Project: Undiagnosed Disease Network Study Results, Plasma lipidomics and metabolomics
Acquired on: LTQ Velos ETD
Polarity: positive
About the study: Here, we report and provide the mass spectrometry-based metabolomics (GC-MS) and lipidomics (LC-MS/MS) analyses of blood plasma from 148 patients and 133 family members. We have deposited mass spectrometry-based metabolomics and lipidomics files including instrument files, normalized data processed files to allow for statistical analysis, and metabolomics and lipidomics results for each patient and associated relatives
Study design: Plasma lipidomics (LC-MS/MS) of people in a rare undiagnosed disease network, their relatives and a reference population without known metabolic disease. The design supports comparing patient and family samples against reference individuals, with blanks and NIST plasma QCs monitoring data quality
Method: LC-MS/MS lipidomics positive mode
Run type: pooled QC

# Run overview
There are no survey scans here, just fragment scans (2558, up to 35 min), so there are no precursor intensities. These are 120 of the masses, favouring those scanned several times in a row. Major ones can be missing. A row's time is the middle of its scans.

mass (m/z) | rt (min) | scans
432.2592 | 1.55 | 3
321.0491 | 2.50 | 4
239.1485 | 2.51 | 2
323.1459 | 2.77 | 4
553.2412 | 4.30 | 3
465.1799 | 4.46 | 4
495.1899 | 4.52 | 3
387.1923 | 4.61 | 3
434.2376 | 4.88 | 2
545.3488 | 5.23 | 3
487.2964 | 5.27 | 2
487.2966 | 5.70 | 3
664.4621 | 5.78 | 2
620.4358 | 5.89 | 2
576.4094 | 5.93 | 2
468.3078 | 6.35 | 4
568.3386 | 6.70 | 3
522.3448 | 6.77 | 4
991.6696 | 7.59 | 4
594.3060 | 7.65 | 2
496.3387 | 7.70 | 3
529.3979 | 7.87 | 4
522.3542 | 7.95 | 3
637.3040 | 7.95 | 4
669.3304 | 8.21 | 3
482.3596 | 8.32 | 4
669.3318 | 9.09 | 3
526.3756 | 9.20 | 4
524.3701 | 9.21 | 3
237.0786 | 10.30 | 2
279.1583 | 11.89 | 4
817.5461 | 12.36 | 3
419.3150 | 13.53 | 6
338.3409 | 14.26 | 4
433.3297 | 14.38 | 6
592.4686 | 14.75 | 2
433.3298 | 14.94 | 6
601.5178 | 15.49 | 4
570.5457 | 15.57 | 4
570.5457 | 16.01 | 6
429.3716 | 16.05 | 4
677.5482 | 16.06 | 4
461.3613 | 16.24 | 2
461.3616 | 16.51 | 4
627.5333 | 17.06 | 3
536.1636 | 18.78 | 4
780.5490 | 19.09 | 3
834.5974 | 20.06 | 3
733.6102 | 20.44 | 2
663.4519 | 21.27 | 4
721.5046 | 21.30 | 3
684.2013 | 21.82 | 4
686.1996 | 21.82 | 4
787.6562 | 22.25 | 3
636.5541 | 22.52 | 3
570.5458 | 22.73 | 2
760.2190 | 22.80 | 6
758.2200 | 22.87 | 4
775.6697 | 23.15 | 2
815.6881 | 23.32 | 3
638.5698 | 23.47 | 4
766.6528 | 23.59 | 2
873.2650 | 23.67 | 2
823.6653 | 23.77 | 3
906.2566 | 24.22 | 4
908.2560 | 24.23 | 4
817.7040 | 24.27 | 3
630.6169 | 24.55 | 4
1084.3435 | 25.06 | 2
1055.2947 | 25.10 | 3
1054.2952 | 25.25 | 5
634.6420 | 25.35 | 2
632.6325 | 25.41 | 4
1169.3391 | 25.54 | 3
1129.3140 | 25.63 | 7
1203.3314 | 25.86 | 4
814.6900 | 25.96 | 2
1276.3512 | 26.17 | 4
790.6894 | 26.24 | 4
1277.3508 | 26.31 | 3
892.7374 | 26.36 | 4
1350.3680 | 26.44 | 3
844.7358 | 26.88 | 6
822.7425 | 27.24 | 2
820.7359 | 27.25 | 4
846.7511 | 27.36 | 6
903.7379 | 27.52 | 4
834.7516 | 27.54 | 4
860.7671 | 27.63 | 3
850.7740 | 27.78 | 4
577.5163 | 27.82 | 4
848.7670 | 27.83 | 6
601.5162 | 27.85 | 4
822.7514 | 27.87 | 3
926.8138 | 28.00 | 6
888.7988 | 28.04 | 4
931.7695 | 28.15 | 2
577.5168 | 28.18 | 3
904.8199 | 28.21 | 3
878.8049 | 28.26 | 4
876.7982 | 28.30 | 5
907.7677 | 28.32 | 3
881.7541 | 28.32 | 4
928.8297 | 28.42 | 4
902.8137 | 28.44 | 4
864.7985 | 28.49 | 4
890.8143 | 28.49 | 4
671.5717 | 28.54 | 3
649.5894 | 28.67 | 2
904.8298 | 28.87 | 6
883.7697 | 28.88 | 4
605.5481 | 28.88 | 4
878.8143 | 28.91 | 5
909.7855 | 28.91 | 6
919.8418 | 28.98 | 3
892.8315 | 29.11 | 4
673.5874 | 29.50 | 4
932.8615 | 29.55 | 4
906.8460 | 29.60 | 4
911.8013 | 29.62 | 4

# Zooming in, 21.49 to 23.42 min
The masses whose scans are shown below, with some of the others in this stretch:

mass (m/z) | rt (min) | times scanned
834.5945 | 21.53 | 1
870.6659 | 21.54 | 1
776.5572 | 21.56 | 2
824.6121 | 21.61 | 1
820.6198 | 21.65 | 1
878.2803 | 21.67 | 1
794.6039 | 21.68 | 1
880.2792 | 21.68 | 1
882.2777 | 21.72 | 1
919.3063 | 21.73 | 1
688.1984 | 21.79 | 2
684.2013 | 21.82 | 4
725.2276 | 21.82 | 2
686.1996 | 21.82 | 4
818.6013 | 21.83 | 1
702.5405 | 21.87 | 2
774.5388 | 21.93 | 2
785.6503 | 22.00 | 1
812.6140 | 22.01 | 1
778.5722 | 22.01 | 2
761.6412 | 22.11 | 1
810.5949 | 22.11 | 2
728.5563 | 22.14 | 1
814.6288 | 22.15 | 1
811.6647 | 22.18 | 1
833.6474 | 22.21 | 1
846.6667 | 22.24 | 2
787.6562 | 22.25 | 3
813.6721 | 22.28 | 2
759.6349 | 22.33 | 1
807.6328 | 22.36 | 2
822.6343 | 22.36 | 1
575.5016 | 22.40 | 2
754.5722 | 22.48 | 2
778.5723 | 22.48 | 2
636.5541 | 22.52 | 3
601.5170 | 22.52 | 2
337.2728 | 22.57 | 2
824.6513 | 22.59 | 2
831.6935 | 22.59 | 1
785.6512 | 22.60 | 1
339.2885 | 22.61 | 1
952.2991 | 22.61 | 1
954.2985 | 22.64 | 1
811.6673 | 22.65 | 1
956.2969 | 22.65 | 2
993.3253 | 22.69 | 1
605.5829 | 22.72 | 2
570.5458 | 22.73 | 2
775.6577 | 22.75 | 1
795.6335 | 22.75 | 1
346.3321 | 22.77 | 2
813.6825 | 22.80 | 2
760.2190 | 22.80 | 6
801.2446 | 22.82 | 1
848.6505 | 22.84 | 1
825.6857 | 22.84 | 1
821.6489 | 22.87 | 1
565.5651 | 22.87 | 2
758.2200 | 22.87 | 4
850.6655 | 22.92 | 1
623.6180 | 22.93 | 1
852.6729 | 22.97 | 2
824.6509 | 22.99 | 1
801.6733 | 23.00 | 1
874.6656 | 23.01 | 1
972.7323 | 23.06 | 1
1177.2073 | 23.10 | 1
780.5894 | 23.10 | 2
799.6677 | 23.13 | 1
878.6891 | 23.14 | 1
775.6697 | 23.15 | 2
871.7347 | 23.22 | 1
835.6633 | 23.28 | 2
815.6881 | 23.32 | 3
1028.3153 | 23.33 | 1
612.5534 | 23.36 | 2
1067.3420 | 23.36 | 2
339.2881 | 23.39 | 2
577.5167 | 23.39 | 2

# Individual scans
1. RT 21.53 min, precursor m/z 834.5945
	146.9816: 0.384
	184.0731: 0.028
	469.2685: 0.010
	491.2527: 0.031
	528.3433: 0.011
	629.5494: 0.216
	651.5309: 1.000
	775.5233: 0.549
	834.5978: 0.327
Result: Tentative composition C46H86NNaO8P+. Estimated probability 0.59. Class: Glycerophospholipids.
Peak assignments:
146.9816 C2H5NaO4P+
775.5233 C43H77NaO8P+ (loss of C3H9N)
834.5978 C46H86NNaO8P+ precursor

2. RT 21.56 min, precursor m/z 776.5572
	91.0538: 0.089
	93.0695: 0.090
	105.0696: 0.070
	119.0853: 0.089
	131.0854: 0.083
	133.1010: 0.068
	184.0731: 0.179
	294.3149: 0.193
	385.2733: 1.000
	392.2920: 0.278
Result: The ion is C45H79NO7P+. Estimated probability 1.00. Class: Glycerophospholipids.
Peak assignments:
91.0538 C7H7+
93.0695 C7H9+
105.0696 C8H9+
119.0853 C9H11+
131.0854 C10H11+
133.1010 C10H13+
184.0731 C5H15NO4P+
294.3149 C20H40N+
385.2733 C25H37O3+
392.2920 C20H43NO4P+

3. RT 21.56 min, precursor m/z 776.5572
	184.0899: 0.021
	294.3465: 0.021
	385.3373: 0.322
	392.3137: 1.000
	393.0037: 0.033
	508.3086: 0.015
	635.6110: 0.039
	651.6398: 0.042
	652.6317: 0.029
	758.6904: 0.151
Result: A weak lead: PE 40:5, C45H80NO8P, [M+H-H2O]+. Estimated probability 0.67.
Peak assignments:
392.3137 C24H42NO3+

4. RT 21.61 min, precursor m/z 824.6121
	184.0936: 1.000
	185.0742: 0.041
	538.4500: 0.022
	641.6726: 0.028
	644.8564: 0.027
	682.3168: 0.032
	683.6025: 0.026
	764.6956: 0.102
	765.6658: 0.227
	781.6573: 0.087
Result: The ion is C47H87NO8P+. This scan alone may not settle the call.

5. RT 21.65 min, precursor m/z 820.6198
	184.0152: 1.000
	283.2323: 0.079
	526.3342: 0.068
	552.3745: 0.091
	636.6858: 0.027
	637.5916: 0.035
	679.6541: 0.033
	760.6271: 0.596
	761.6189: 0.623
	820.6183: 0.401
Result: Ion C48H87NO7P+, likely [M+H]+ of C48H86NO7P; structure open. Estimated probability 0.79. Class: Glycerophospholipids. This scan alone may not settle the call.
Peak assignments:
184.0152 C7H7NO3P+
761.6189 C47H86O5P+ (loss of CHNO2)
820.6183 C48H87NO7P+ precursor

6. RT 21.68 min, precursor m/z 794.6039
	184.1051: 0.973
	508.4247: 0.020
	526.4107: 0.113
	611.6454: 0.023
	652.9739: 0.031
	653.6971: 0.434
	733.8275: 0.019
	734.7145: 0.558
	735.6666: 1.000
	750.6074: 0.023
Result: Tentative composition C46H85NO7P+. This scan alone may not settle the call. Some main peaks are unassigned, so the spectrum may be mixed.

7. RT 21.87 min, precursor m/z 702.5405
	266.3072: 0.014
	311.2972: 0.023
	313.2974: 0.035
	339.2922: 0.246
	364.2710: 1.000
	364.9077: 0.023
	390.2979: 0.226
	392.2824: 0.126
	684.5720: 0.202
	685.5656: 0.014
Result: The ion is C39H77NO7P+. This scan alone may not settle the call.

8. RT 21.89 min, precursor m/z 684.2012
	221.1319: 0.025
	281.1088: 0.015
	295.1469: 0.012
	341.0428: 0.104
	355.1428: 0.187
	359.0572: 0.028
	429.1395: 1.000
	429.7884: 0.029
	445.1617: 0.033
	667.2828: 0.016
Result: Reads as siloxane background ion. This scan alone may not settle the call. Estimated probability 0.93.

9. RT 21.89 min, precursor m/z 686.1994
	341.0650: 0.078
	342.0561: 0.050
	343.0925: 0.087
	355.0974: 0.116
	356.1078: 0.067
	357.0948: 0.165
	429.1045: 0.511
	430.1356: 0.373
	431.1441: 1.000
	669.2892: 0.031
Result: Reads as siloxane background ion. This scan alone may not settle the call. Estimated probability 0.93.

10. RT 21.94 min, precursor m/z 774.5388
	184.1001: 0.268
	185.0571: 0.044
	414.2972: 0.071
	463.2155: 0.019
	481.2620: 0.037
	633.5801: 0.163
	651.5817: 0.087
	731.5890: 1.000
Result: Tentative composition C43H78NNaO7P+. This scan alone may not settle the call. Some main peaks are unassigned, so the spectrum may be mixed.

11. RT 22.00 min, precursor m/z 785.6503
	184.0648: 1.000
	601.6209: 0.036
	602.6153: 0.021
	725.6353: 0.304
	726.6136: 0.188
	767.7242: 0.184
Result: Ion C45H90N2O6P+, likely [M+H]+ of C45H89N2O6P; structure open. Estimated probability 0.83. Class: Sphingolipids. This scan alone may not settle the call.
Peak assignments:
726.6136 C43H85NO5P+ (loss of C2H5NO)

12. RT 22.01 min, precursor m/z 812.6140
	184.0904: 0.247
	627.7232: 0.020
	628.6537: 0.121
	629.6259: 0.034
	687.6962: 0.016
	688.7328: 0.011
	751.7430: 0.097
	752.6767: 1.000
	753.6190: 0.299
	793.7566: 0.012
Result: Tentative composition C46H87NO8P+. This scan alone may not settle the call. Some main peaks are unassigned, so the spectrum may be mixed.

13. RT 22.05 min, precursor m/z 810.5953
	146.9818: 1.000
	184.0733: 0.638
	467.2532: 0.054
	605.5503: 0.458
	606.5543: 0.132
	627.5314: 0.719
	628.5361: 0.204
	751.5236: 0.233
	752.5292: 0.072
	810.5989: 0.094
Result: Tentative composition C44H86NNaO8P+. This scan alone may not settle the call. Estimated probability 0.90.
Peak assignments:
146.9818 C2H5NaO4P+
467.2532 C23H41NaO6P+
605.5503 C39H73O4+
751.5236 C41H77NaO8P+ (loss of C3H9N)
810.5989 C44H86NNaO8P+ precursor

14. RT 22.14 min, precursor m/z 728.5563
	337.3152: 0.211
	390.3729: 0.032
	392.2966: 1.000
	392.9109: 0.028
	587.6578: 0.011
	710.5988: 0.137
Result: The ion is C41H79NO7P+. This scan alone may not settle the call.

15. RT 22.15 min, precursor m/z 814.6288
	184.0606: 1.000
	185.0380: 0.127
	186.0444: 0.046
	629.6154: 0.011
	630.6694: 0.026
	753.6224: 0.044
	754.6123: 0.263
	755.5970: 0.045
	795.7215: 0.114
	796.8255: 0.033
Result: Ion C46H89NO8P+, likely [M+H]+ of C46H88NO8P; structure open. This scan alone may not settle the call. Estimated probability 0.91.
Peak assignments:
184.0606 C8H10NO4+
754.6123 C44H85NO6P+ (loss of C2H4O2)

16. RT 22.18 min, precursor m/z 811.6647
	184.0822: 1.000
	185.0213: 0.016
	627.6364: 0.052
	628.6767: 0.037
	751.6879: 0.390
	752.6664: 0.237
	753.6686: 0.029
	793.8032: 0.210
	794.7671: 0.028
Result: Tentative composition C47H92N2O6P+. This scan alone may not settle the call.

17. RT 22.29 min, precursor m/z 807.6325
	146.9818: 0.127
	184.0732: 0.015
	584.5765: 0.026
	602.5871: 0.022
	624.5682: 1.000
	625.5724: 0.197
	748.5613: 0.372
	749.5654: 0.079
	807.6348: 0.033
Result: A weak lead: SM 40:2;O2, C45H89N2O6P, [M+Na]+. Estimated probability 0.50.
Peak assignments:
146.9818 C2H5NaO4P+
748.5613 C42H80NNaO6P+ (loss of C3H9N)
807.6348 C45H89N2NaO6P+ precursor

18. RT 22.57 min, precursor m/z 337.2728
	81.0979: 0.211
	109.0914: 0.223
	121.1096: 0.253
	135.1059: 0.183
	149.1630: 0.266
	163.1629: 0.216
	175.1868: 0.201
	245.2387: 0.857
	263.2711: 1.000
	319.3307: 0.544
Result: Tentative composition C21H37O3+. This scan alone may not settle the call.

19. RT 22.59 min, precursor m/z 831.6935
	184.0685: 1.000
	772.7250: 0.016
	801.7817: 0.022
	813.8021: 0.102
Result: Tentative composition C47H96N2O7P+.

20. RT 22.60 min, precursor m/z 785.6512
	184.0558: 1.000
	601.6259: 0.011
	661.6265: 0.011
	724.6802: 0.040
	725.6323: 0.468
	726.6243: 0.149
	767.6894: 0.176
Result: Tentative composition C45H90N2O6P+. Some main peaks are unassigned, so the spectrum may be mixed.

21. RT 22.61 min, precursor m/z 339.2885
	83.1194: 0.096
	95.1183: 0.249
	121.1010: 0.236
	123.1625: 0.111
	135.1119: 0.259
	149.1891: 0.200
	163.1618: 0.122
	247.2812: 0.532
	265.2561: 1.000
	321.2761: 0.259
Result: Tentative composition C21H39O3+.

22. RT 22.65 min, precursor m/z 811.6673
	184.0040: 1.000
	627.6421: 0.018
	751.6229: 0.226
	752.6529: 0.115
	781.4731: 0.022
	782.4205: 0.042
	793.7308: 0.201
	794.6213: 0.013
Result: Tentative composition C47H92N2O6P+. This scan alone may not settle the call.

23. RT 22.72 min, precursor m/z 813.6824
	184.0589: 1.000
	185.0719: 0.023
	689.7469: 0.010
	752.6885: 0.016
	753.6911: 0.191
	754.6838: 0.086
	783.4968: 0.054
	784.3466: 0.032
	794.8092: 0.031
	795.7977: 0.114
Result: Tentative composition C47H94N2O6P+. This scan alone may not settle the call.

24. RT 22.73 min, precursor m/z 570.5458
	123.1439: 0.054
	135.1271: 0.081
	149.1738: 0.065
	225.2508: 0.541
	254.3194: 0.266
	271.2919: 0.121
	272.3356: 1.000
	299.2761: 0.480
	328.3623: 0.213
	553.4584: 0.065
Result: Tentative composition C35H72NO4+. This scan alone may not settle the call.

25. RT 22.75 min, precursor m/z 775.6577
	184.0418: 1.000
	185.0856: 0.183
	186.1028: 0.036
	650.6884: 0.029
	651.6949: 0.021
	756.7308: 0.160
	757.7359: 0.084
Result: Tentative composition C44H90N2O6P+. The selected precursor is its M+2 isotope peak.

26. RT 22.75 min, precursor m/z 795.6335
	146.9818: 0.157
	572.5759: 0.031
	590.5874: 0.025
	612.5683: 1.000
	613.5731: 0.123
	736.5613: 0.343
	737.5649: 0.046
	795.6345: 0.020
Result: Ion C44H89N2NaO6P+, likely [M+Na]+ of C44H89N2O6P; structure open. Estimated probability 0.78.
Peak assignments:
146.9818 C2H5NaO4P+
736.5613 C41H80NNaO6P+ (loss of C3H9N)
795.6345 C44H89N2NaO6P+ precursor

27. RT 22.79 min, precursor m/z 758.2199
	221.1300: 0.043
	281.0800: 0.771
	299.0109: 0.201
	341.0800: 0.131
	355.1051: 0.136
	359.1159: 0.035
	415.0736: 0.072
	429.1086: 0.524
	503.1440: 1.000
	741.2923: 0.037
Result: Reads as siloxane background ion. This scan alone may not settle the call. Estimated probability 0.93.

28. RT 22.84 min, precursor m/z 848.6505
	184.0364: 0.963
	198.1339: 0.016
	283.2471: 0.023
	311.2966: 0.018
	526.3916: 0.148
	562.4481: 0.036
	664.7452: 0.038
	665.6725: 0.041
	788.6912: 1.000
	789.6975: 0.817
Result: The ion is C50H91NO7P+. This scan alone may not settle the call. Some main peaks are unassigned, so the spectrum may be mixed.

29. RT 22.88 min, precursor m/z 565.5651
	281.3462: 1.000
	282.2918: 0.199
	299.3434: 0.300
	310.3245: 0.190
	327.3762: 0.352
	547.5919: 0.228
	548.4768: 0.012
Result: The ion is C36H73N2O2+. This scan alone may not settle the call. Some main peaks are unassigned, so the spectrum may be mixed.

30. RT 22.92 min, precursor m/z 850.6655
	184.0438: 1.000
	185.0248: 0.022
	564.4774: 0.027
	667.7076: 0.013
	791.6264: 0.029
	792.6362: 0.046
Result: The ion is C50H93NO7P+. This scan alone may not settle the call. Estimated probability 0.93.

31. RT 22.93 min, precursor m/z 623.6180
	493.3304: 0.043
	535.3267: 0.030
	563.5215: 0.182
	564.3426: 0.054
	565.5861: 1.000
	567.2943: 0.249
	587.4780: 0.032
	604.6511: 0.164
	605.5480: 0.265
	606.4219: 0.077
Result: Reads as inorganic or metal-containing ion. This scan alone may not settle the call. Estimated probability 0.78.

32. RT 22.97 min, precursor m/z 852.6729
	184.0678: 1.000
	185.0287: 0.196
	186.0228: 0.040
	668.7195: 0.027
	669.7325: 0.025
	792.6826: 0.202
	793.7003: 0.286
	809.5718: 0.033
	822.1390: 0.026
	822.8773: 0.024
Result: Tentative composition C50H93NO7P+. The selected precursor is its M+2 isotope peak.

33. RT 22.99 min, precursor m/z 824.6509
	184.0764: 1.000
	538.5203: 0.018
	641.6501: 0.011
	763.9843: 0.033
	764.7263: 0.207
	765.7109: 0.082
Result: Tentative composition C48H91NO7P+. This scan alone may not settle the call.

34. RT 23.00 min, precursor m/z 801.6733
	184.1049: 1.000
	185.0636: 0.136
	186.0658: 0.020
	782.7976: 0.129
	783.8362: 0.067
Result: Tentative composition C46H92N2O6P+. The selected precursor is its M+2 isotope peak.

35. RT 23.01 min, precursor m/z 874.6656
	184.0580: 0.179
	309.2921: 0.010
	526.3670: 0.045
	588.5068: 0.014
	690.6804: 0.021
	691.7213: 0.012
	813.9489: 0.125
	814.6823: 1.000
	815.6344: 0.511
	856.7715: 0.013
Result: Ion C52H93NO7P+, likely [M+H]+ of C52H92NO7P; structure open. Estimated probability 0.83. Class: Glycerophospholipids. This scan alone may not settle the call.

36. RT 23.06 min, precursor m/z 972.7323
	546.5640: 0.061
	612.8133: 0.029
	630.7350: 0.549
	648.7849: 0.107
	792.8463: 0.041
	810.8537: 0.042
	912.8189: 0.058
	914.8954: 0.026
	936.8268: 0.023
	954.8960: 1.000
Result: Tentative composition C54H102NO13+. This scan alone may not settle the call. Some main peaks are unassigned, so the spectrum may be mixed.

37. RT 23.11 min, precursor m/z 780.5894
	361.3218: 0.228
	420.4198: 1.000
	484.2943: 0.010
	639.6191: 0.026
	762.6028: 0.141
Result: Tentative composition C45H83NO7P+. Estimated probability 0.87. Class: Glycerophospholipids. This scan alone may not settle the call.
Peak assignments:
420.4198 C28H54NO+

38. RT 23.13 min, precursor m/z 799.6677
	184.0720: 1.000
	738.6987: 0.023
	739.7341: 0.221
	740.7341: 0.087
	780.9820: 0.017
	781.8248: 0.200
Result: Lipid: SM 41:2;O2 (C46H91N2O6P, [M+H]+).
Peak assignments:
184.0720 C5H15NO4P+

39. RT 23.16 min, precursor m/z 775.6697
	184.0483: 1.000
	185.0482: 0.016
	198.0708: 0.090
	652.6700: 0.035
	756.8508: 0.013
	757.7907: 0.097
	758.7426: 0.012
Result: Tentative composition C44H92N2O6P+. This scan alone may not settle the call.

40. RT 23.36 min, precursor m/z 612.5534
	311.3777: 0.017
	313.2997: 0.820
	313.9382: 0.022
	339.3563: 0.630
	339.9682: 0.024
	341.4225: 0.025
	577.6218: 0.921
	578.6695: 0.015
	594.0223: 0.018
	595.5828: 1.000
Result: Tentative composition C37H74NO5+. This scan alone may not settle the call. Some main peaks are unassigned, so the spectrum may be mixed.

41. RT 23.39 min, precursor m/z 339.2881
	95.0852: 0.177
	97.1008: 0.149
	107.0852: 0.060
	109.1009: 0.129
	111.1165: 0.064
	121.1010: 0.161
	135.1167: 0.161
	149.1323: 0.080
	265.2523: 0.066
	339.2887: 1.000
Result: The ion is C21H39O3+. Estimated probability 1.00.
Peak assignments:
95.0852 C7H11+
97.1008 C7H13+
107.0852 C8H11+
109.1009 C8H13+
111.1165 C8H15+
121.1010 C9H13+
135.1167 C10H15+
149.1323 C11H17+
265.2523 C18H33O+ (loss of C3H6O2)
339.2887 C21H39O3+ precursor

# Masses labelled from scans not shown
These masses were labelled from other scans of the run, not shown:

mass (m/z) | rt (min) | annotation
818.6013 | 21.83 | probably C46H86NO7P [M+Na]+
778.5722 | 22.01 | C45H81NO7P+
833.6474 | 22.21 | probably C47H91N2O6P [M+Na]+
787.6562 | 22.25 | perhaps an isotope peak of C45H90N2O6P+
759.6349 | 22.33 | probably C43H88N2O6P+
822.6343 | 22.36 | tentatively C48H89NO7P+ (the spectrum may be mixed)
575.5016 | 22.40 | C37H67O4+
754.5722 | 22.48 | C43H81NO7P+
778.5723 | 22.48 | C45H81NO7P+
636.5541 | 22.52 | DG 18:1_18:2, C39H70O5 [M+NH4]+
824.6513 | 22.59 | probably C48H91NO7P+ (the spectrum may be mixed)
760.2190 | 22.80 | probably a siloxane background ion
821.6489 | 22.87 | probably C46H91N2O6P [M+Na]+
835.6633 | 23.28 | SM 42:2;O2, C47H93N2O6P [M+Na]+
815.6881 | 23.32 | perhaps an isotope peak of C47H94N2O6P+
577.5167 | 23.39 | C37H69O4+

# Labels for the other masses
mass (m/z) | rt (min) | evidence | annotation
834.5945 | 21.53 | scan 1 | tentatively C46H86NNaO8P+
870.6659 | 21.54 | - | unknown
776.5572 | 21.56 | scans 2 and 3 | tentatively PE 40:5, C45H80NO8P [M+H-H2O]+
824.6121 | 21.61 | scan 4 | probably C47H87NO8P+
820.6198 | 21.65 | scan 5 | probably C48H86NO7P [M+H]+
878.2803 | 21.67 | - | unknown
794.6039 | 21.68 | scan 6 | tentatively C46H85NO7P+ (the spectrum may be mixed)
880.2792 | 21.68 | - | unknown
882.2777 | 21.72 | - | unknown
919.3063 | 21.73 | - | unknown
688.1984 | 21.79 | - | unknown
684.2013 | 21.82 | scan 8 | probably a siloxane background ion
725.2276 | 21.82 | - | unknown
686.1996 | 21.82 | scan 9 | probably a siloxane background ion
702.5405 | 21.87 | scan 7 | probably C39H77NO7P+
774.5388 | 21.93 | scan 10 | tentatively C43H78NNaO7P+ (the spectrum may be mixed)
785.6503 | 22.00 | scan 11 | probably C45H89N2O6P [M+H]+
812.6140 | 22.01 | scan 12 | tentatively C46H87NO8P+ (the spectrum may be mixed)
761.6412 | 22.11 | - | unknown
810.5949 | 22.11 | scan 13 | tentatively C44H86NNaO8P+
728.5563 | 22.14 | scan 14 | probably C41H79NO7P+
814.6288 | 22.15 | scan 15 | probably C46H88NO8P [M+H]+
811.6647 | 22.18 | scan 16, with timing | probably [M+H]+ of the molecule that gives 833.6474 (C47H91N2O6P)
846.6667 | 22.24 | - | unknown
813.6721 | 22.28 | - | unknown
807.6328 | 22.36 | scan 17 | tentatively SM 40:2;O2, C45H89N2O6P [M+Na]+
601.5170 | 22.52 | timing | probably [M+H-H2O]+ of the molecule that gives 636.5541 (DG 18:1_18:2)
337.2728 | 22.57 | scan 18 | tentatively C21H37O3+
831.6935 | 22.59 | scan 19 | tentatively C47H96N2O7P+
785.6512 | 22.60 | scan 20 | tentatively C45H90N2O6P+ (the spectrum may be mixed)
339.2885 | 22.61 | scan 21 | tentatively C21H39O3+
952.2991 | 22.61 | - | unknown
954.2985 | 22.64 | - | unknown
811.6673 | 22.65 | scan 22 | tentatively C47H92N2O6P+
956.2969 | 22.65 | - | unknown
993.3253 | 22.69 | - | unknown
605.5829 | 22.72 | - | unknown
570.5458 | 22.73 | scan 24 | tentatively C35H72NO4+
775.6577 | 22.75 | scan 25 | perhaps an isotope peak of C44H90N2O6P+
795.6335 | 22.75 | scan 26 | probably C44H89N2O6P [M+Na]+
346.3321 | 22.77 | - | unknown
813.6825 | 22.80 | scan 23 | tentatively C47H94N2O6P+
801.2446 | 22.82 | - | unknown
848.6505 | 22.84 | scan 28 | probably C50H91NO7P+ (the spectrum may be mixed)
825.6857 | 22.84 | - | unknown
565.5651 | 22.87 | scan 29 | probably C36H73N2O2+ (the spectrum may be mixed)
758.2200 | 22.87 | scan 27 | probably a siloxane background ion
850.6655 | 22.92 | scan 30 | probably C50H93NO7P+
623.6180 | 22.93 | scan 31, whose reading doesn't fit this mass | unknown
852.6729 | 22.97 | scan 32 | perhaps an isotope peak of C50H93NO7P+
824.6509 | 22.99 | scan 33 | tentatively C48H91NO7P+
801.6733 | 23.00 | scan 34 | perhaps an isotope peak of C46H92N2O6P+
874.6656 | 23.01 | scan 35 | probably C52H92NO7P [M+H]+
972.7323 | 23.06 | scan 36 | tentatively C54H102NO13+ (the spectrum may be mixed)
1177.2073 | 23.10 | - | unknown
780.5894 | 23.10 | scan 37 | tentatively C45H83NO7P+
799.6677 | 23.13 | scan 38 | SM 41:2;O2, C46H91N2O6P [M+H]+
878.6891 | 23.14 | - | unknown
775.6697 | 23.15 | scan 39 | tentatively C44H92N2O6P+
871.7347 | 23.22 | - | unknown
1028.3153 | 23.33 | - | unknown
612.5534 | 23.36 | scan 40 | tentatively C37H74NO5+ (the spectrum may be mixed)
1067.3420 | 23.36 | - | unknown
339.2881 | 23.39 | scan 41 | C21H39O3+

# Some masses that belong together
- At 22.21 min, 2 masses probably come from one molecule, C47H91N2O6P: 833.6474 [M+Na]+ and 811.6647 [M+H]+.
- At 22.52 min, 2 masses probably come from one molecule, DG 18:1_18:2 (C39H70O5): 636.5541 [M+NH4]+ and 601.5170 [M+H-H2O]+.